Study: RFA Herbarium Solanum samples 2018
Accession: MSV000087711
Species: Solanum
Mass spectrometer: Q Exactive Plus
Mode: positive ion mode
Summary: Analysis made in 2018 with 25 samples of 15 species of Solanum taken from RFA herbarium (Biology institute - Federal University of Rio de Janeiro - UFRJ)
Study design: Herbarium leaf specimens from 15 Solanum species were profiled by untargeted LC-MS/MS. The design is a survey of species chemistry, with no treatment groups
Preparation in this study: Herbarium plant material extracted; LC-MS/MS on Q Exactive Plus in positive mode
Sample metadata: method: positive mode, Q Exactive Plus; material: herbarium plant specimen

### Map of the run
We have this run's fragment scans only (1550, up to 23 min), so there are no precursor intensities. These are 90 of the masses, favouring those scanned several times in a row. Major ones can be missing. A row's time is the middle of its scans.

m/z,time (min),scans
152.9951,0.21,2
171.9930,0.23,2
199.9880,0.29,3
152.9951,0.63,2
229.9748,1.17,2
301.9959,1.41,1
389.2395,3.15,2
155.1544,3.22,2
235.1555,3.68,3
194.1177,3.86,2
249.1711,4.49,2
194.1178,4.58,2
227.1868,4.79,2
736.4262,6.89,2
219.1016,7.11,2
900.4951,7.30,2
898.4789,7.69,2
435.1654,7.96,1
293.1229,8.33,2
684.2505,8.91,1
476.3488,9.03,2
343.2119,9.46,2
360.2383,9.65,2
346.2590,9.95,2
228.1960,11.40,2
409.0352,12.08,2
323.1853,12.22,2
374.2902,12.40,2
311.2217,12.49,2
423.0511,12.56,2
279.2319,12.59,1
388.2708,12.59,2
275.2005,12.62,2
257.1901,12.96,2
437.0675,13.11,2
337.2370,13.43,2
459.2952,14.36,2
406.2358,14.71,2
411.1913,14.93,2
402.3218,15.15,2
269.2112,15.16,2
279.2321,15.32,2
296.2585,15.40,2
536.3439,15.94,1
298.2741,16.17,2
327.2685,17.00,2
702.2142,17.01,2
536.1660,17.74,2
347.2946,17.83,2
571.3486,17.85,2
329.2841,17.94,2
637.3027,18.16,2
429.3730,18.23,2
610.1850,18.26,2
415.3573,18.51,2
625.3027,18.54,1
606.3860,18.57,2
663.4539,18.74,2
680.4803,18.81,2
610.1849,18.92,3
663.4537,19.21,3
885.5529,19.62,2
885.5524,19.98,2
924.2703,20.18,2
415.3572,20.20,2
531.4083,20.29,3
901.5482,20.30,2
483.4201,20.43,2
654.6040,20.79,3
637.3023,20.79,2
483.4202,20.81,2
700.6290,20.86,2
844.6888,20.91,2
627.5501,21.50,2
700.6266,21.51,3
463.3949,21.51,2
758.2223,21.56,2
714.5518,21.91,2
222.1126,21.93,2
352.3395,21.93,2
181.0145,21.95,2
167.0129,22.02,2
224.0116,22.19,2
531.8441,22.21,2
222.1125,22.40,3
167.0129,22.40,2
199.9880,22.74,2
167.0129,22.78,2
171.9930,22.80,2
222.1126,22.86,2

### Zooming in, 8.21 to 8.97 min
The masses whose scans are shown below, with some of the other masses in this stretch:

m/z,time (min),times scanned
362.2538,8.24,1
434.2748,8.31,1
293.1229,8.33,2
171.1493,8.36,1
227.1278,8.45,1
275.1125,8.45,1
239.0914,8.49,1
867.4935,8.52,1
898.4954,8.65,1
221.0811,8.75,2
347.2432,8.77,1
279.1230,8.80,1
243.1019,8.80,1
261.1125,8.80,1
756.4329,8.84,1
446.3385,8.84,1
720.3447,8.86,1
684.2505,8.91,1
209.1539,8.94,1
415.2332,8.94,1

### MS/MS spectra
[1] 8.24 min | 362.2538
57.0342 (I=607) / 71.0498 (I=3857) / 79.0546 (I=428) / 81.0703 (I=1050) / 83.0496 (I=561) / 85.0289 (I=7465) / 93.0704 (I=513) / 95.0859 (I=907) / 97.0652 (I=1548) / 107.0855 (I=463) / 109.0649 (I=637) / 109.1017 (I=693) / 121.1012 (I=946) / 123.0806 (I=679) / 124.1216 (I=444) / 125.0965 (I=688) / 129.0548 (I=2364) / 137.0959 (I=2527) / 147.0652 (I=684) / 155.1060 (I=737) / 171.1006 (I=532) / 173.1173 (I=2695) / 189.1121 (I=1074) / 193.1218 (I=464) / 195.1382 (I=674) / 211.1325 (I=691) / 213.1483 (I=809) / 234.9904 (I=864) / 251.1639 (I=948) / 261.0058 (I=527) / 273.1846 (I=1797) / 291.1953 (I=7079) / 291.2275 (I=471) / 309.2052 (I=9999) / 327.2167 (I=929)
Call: Ion C18H36NO6+, likely [M+NH4]+ of C18H32O6; structure open.
Annotated peaks:
57.0342 C3H5O+
71.0498 C4H7O+
79.0546 C6H7+
81.0703 C6H9+
83.0496 C5H7O+
85.0289 C4H5O2+
93.0704 C7H9+
95.0859 C7H11+
97.0652 C6H9O+
107.0855 C8H11+
109.0649 C7H9O+
109.1017 C8H13+
121.1012 C9H13+
123.0806 C8H11O+
125.0965 C8H13O+
129.0548 C6H9O3+
137.0959 C9H13O+
147.0652 C6H11O4+
155.1060 C9H15O2+
173.1173 C9H17O3+
189.1121 C9H17O4+
193.1218 C12H17O2+
195.1382 C12H19O2+
213.1483 C12H21O3+
251.1639 C15H23O3+
273.1846 C18H25O2+
291.1953 C18H27O3+
327.2167 C18H31O5+

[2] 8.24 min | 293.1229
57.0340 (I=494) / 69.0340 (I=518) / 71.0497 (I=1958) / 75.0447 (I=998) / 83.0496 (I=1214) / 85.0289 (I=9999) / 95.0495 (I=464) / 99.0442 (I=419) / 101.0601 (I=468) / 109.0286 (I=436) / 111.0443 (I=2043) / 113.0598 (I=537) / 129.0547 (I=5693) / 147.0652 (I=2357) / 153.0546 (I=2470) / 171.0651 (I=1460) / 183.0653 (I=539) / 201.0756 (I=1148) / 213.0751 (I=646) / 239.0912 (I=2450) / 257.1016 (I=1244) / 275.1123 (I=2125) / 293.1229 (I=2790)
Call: Composition C12H21O8+; not identified further.
Annotated peaks:
57.0340 C3H5O+
69.0340 C4H5O+
71.0497 C4H7O+
75.0447 C3H7O2+
83.0496 C5H7O+
85.0289 C4H5O2+
95.0495 C6H7O+
99.0442 C5H7O2+
101.0601 C5H9O2+
109.0286 C6H5O2+
111.0443 C6H7O2+
113.0598 C6H9O2+
129.0547 C6H9O3+
147.0652 C6H11O4+
153.0546 C8H9O3+
171.0651 C8H11O4+
183.0653 C9H11O4+
201.0756 C9H13O5+
213.0751 C10H13O5+
239.0912 C12H15O5+
257.1016 C12H17O6+
275.1123 C12H19O7+
293.1229 C12H21O8+ precursor

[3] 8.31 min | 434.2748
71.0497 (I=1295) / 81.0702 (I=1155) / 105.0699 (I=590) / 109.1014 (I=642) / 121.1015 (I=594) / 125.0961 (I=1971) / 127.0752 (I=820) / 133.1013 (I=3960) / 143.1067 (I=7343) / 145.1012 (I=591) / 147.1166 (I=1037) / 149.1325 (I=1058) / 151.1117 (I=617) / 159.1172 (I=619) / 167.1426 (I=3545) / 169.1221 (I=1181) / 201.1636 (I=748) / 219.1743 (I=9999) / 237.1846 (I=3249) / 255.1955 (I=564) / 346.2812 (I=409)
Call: Ion C21H40NO8+, likely [M+NH4]+ of C21H36O8; structure open.
Annotated peaks:
71.0497 C4H7O+
81.0702 C6H9+
105.0699 C8H9+
109.1014 C8H13+
121.1015 C9H13+
125.0961 C8H13O+
127.0752 C7H11O2+
133.1013 C10H13+
143.1067 C8H15O2+
145.1012 C11H13+
147.1166 C11H15+
149.1325 C11H17+
151.1117 C10H15O+
159.1172 C12H15+
167.1426 C11H19O+
169.1221 C10H17O2+
201.1636 C15H21+
219.1743 C15H23O+
237.1846 C15H25O2+
255.1955 C15H27O3+

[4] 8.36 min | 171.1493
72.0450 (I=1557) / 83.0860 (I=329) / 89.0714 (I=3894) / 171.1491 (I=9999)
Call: Ion C9H19N2O+, likely [M+H]+ of C9H18N2O; structure open.
Chance of each structure for C9H18N2O [M+H]+:
3-Cyclohexyl-1,1-dimethylurea, CN(C)C(=O)NC1CCCCC1: 28%
none of these: 72%
Annotated peaks:
72.0450 C3H6NO+
83.0860 C6H11+
89.0714 C3H9N2O+
171.1491 C9H19N2O+ precursor

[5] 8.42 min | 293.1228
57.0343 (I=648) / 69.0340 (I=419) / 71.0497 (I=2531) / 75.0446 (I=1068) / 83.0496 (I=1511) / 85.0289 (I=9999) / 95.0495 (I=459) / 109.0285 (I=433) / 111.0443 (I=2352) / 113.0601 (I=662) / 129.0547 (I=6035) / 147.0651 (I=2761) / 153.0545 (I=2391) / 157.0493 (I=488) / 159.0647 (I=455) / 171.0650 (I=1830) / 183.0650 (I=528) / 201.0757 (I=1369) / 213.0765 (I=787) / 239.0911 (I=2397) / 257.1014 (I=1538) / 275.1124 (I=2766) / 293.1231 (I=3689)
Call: Composition C12H21O8+; not identified further.
Annotated peaks:
57.0343 C3H5O+
69.0340 C4H5O+
71.0497 C4H7O+
75.0446 C3H7O2+
83.0496 C5H7O+
85.0289 C4H5O2+
95.0495 C6H7O+
109.0285 C6H5O2+
111.0443 C6H7O2+
113.0601 C6H9O2+
129.0547 C6H9O3+
147.0651 C6H11O4+
153.0545 C8H9O3+
157.0493 C7H9O4+
159.0647 C7H11O4+
171.0650 C8H11O4+
183.0650 C9H11O4+
201.0757 C9H13O5+
213.0765 C10H13O5+
239.0911 C12H15O5+
257.1014 C12H17O6+
275.1124 C12H19O7+
293.1231 C12H21O8+ precursor

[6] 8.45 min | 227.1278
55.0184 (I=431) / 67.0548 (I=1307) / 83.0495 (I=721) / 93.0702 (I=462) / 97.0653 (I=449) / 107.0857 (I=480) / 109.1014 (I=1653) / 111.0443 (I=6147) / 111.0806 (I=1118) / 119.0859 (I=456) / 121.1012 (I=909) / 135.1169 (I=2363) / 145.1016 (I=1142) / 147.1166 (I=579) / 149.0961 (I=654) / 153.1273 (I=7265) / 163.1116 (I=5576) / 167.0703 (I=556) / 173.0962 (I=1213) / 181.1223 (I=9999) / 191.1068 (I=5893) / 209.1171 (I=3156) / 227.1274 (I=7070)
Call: Ion C12H19O4+, likely [M+H]+ of C12H18O4; structure open.
Annotated peaks:
55.0184 C3H3O+
67.0548 C5H7+
83.0495 C5H7O+
93.0702 C7H9+
97.0653 C6H9O+
107.0857 C8H11+
109.1014 C8H13+
111.0443 C6H7O2+
111.0806 C7H11O+
119.0859 C9H11+
121.1012 C9H13+
135.1169 C10H15+
145.1016 C11H13+
147.1166 C11H15+
149.0961 C10H13O+
153.1273 C10H17O+
163.1116 C11H15O+
167.0703 C9H11O3+
173.0962 C12H13O+
181.1223 C11H17O2+
191.1068 C12H15O2+
209.1171 C12H17O3+
227.1274 C12H19O4+ precursor

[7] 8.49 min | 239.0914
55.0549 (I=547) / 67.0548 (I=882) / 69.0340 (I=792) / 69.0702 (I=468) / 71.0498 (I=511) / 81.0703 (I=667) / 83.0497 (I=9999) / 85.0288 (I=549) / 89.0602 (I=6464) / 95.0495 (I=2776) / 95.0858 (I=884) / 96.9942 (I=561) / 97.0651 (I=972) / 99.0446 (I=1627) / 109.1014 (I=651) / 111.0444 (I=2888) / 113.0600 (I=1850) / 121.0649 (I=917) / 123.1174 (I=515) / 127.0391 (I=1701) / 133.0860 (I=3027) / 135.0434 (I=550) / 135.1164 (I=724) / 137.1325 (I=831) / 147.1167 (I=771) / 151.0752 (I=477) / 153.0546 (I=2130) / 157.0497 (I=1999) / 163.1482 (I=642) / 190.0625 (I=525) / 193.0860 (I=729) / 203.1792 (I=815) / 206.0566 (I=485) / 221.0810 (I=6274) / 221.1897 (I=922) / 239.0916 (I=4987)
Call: Ion C12H15O5+, likely [M+H]+ of C12H14O5; structure open.
Chance of each structure for C12H14O5 [M+H]+:
OCc1ccc(COCc2ccc(CO)o2)o1: 7%
CC(C=CC(=O)O)=COC1OC(=O)C(C)=C1C: 4%
none of these: 89%
Annotated peaks:
55.0549 C4H7+
67.0548 C5H7+
69.0340 C4H5O+
69.0702 C5H9+
71.0498 C4H7O+
81.0703 C6H9+
83.0497 C5H7O+
85.0288 C4H5O2+
89.0602 C4H9O2+
95.0495 C6H7O+
95.0858 C7H11+
97.0651 C6H9O+
99.0446 C5H7O2+
109.1014 C8H13+
111.0444 C6H7O2+
113.0600 C6H9O2+
121.0649 C8H9O+
123.1174 C9H15+
127.0391 C6H7O3+
135.0434 C8H7O2+
151.0752 C9H11O2+
153.0546 C8H9O3+
157.0497 C7H9O4+
193.0860 C11H13O3+
221.0810 C12H13O4+
239.0916 C12H15O5+ precursor

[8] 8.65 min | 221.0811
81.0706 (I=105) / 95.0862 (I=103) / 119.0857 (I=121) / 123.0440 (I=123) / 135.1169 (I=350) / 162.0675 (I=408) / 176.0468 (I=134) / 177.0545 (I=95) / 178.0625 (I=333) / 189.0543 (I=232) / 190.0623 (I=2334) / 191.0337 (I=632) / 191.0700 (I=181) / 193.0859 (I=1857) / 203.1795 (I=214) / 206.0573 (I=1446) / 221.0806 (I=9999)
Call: Level 2: 3,4,5-Trimethoxycinnamic acid | C12H14O5 | [M+H-H2O]+ | COc1cc(C=CC(=O)O)cc(OC)c1OC.
Annotated peaks:
162.0675 C10H10O2+•
177.0545 C10H9O3+ feruloyl acylium
178.0625 C10H10O3+•
189.0543 C11H9O3+
190.0623 C11H10O3+•
191.0337 C10H7O4+
191.0700 C11H11O3+
193.0859 C11H13O3+
206.0573 C11H10O4+•
221.0806 C12H13O4+ precursor

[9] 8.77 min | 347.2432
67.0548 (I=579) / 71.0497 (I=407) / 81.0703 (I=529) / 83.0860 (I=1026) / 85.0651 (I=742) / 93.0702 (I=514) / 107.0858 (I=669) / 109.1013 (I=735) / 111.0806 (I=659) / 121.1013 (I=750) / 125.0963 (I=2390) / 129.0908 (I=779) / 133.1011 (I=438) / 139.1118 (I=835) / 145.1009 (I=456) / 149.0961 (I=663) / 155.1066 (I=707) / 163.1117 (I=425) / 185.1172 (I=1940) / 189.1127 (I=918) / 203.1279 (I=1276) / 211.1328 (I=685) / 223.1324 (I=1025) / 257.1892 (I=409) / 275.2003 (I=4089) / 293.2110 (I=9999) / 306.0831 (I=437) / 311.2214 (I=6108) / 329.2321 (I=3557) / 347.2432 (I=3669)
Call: Ion C18H35O6+, likely [M+H]+ of C18H34O6; structure open.
Annotated peaks:
67.0548 C5H7+
71.0497 C4H7O+
81.0703 C6H9+
83.0860 C6H11+
85.0651 C5H9O+
93.0702 C7H9+
107.0858 C8H11+
109.1013 C8H13+
111.0806 C7H11O+
121.1013 C9H13+
125.0963 C8H13O+
129.0908 C7H13O2+
133.1011 C10H13+
139.1118 C9H15O+
145.1009 C11H13+
149.0961 C10H13O+
155.1066 C9H15O2+
163.1117 C11H15O+
185.1172 C10H17O3+
189.1127 C9H17O4+
203.1279 C10H19O4+
275.2003 C18H27O2+
293.2110 C18H29O3+
311.2214 C18H31O4+
329.2321 C18H33O5+
347.2432 C18H35O6+ precursor

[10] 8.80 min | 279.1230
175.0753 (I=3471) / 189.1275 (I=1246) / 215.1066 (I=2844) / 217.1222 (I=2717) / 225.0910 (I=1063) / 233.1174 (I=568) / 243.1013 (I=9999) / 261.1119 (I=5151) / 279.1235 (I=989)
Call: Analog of Scalesin (C=C1C(=O)OC2C1CCC(=C)C1CCC(O)(CO)C12); mass difference +13.9793, +O -H2. Formula C15H18O5, [M+H]+. Treat the relationship as a lead only.
Annotated peaks:
175.0753 C11H11O2+
189.1275 C13H17O+
215.1066 C14H15O2+
217.1222 C14H17O2+
225.0910 C15H13O2+
233.1174 C14H17O3+
243.1013 C15H15O3+
261.1119 C15H17O4+
279.1235 C15H19O5+ precursor

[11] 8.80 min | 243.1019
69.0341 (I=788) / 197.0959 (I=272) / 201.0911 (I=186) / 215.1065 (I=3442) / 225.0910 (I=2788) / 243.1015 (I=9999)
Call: Elutes with scan 10, and together they fit one molecule, C15H18O5, as [M+H]+ there and [M+H-2H2O]+ here. That would make the ion C15H15O3+.
Annotated peaks:
69.0341 C4H5O+
197.0959 C14H13O+
201.0911 C13H13O2+
215.1065 C14H15O2+
225.0910 C15H13O2+
243.1015 C15H15O3+ precursor

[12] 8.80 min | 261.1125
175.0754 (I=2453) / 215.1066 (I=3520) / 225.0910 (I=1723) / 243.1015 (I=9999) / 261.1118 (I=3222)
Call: Elutes with scan 10, and together they fit one molecule, C15H18O5, as [M+H]+ there and [M+H-H2O]+ here. The ion is then C15H17O4+.
Annotated peaks:
175.0754 C11H11O2+
215.1066 C14H15O2+
225.0910 C15H13O2+
243.1015 C15H15O3+
261.1118 C15H17O4+ precursor

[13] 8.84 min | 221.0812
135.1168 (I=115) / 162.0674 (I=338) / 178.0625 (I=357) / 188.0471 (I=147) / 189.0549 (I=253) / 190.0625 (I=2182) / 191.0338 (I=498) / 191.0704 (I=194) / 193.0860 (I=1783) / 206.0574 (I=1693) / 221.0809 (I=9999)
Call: Composition C12H13O4+; not identified further. Class: Cinnamic acids and derivatives.
Annotated peaks:
162.0674 C10H10O2+•
178.0625 C10H10O3+•
189.0549 C11H9O3+
190.0625 C11H10O3+•
191.0338 C10H7O4+
191.0704 C11H11O3+
193.0860 C11H13O3+
206.0574 C11H10O4+•
221.0809 C12H13O4+ precursor

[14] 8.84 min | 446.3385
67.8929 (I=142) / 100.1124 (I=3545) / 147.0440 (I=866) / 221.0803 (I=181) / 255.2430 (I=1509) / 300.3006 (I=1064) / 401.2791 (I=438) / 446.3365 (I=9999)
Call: Ranked ion formulas (unconfirmed): C26H44N3O3+ 0.57. If right, neutral C26H43N3O3, [M+H]+. Assuming C26H44N3O3+: fragments: 401.2791 C24H37N2O3+, 300.3006 C17H38N3O+, 255.2430 C15H31N2O+, 147.0440 C9H7O2+, 100.1124 C6H14N+.

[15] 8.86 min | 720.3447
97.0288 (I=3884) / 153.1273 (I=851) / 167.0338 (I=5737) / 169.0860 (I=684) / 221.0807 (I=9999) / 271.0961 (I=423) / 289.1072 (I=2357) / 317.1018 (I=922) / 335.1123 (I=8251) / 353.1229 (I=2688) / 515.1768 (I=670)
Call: Ranked ion formulas (unconfirmed): C33H54NO16+ 0.85. If right, neutral C33H50O16, [M+NH4]+. Assuming C33H54NO16+: fragment formulas: 515.1768 C23H31O13+, 353.1229 C17H21O8+, 335.1123 C17H19O7+, 317.1018 C17H17O6+, 289.1072 C16H17O5+, 271.0961 C16H15O4+, 221.0807 C12H13O4+, 169.0860 C9H13O3+, 167.0338 C8H7O4+, 153.1273 C10H17O+, 97.0288 C5H5O2+.

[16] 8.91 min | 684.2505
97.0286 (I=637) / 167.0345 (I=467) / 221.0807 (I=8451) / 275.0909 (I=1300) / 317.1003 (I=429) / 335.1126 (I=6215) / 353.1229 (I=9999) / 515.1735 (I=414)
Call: Ion C31H42NO16+, likely [M+NH4]+ of C31H38O16; structure open.
Annotated peaks:
97.0286 C5H5O2+
167.0345 C8H7O4+
221.0807 C12H13O4+
275.0909 C15H15O5+
335.1126 C17H19O7+
353.1229 C17H21O8+

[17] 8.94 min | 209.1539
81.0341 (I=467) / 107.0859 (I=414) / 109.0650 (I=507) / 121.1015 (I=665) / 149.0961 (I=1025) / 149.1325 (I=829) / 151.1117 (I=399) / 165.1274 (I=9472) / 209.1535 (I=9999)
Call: Composition C13H21O2+; not identified further.
Annotated peaks:
81.0341 C5H5O+
107.0859 C8H11+
109.0650 C7H9O+
121.1015 C9H13+
149.0961 C10H13O+
149.1325 C11H17+
151.1117 C10H15O+
165.1274 C11H17O+
209.1535 C13H21O2+ precursor

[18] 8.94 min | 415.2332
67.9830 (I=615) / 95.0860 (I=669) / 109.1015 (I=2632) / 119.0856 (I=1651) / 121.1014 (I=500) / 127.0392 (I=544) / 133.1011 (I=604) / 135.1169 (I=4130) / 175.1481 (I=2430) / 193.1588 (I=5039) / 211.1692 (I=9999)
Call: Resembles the [M+H]+ spectrum of 3,5,5-Trimethyl-4-[3-(beta-D-glucopyranosyloxy)butyl]-2-cyclohexene-1-one (CC1=CC(=O)CC(C)(C)C1CCC(C)OC1OC(CO)C(O)C(O)C1O, m/z 373.2221); the precursor differs by +C2H2O. So [M+H]+ of C21H34O8.
Annotated peaks:
95.0860 C7H11+
109.1015 C8H13+
119.0856 C9H11+
121.1014 C9H13+
127.0392 C6H7O3+
133.1011 C10H13+
135.1169 C10H15+
175.1481 C13H19+
193.1588 C13H21O+
211.1692 C13H23O2+

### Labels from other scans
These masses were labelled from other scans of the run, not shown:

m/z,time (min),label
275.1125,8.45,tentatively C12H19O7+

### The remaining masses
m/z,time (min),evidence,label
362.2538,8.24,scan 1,probably C18H32O6 [M+NH4]+
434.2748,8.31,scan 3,probably C21H36O8 [M+NH4]+
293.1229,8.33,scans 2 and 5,C12H21O8+
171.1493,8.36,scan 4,probably C9H18N2O [M+H]+
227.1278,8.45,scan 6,probably C12H18O4 [M+H]+
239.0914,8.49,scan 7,probably C12H14O5 [M+H]+
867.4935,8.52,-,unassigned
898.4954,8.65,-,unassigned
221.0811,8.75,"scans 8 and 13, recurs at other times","putatively 3,4,5-Trimethoxycinnamic acid, C12H14O5 [M+H-H2O]+ (perhaps background, or a peak's tail)"
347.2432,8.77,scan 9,probably C18H34O6 [M+H]+
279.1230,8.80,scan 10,probably C15H18O5 [M+H]+
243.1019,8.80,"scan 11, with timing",probably [M+H-2H2O]+ of the molecule that gives 279.1230 (C15H18O5)
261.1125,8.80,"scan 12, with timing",probably [M+H-H2O]+ of the molecule that gives 279.1230 (C15H18O5)
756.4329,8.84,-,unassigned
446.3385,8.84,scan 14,unassigned
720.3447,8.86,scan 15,unassigned
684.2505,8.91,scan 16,probably C31H38O16 [M+NH4]+
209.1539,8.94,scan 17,C13H21O2+
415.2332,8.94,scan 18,probably C21H34O8 [M+H]+

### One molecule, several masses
- At 8.80 min, 3 masses probably come from one molecule, C15H18O5: 279.1230 [M+H]+, 261.1125 [M+H-H2O]+ and 243.1019 [M+H-2H2O]+.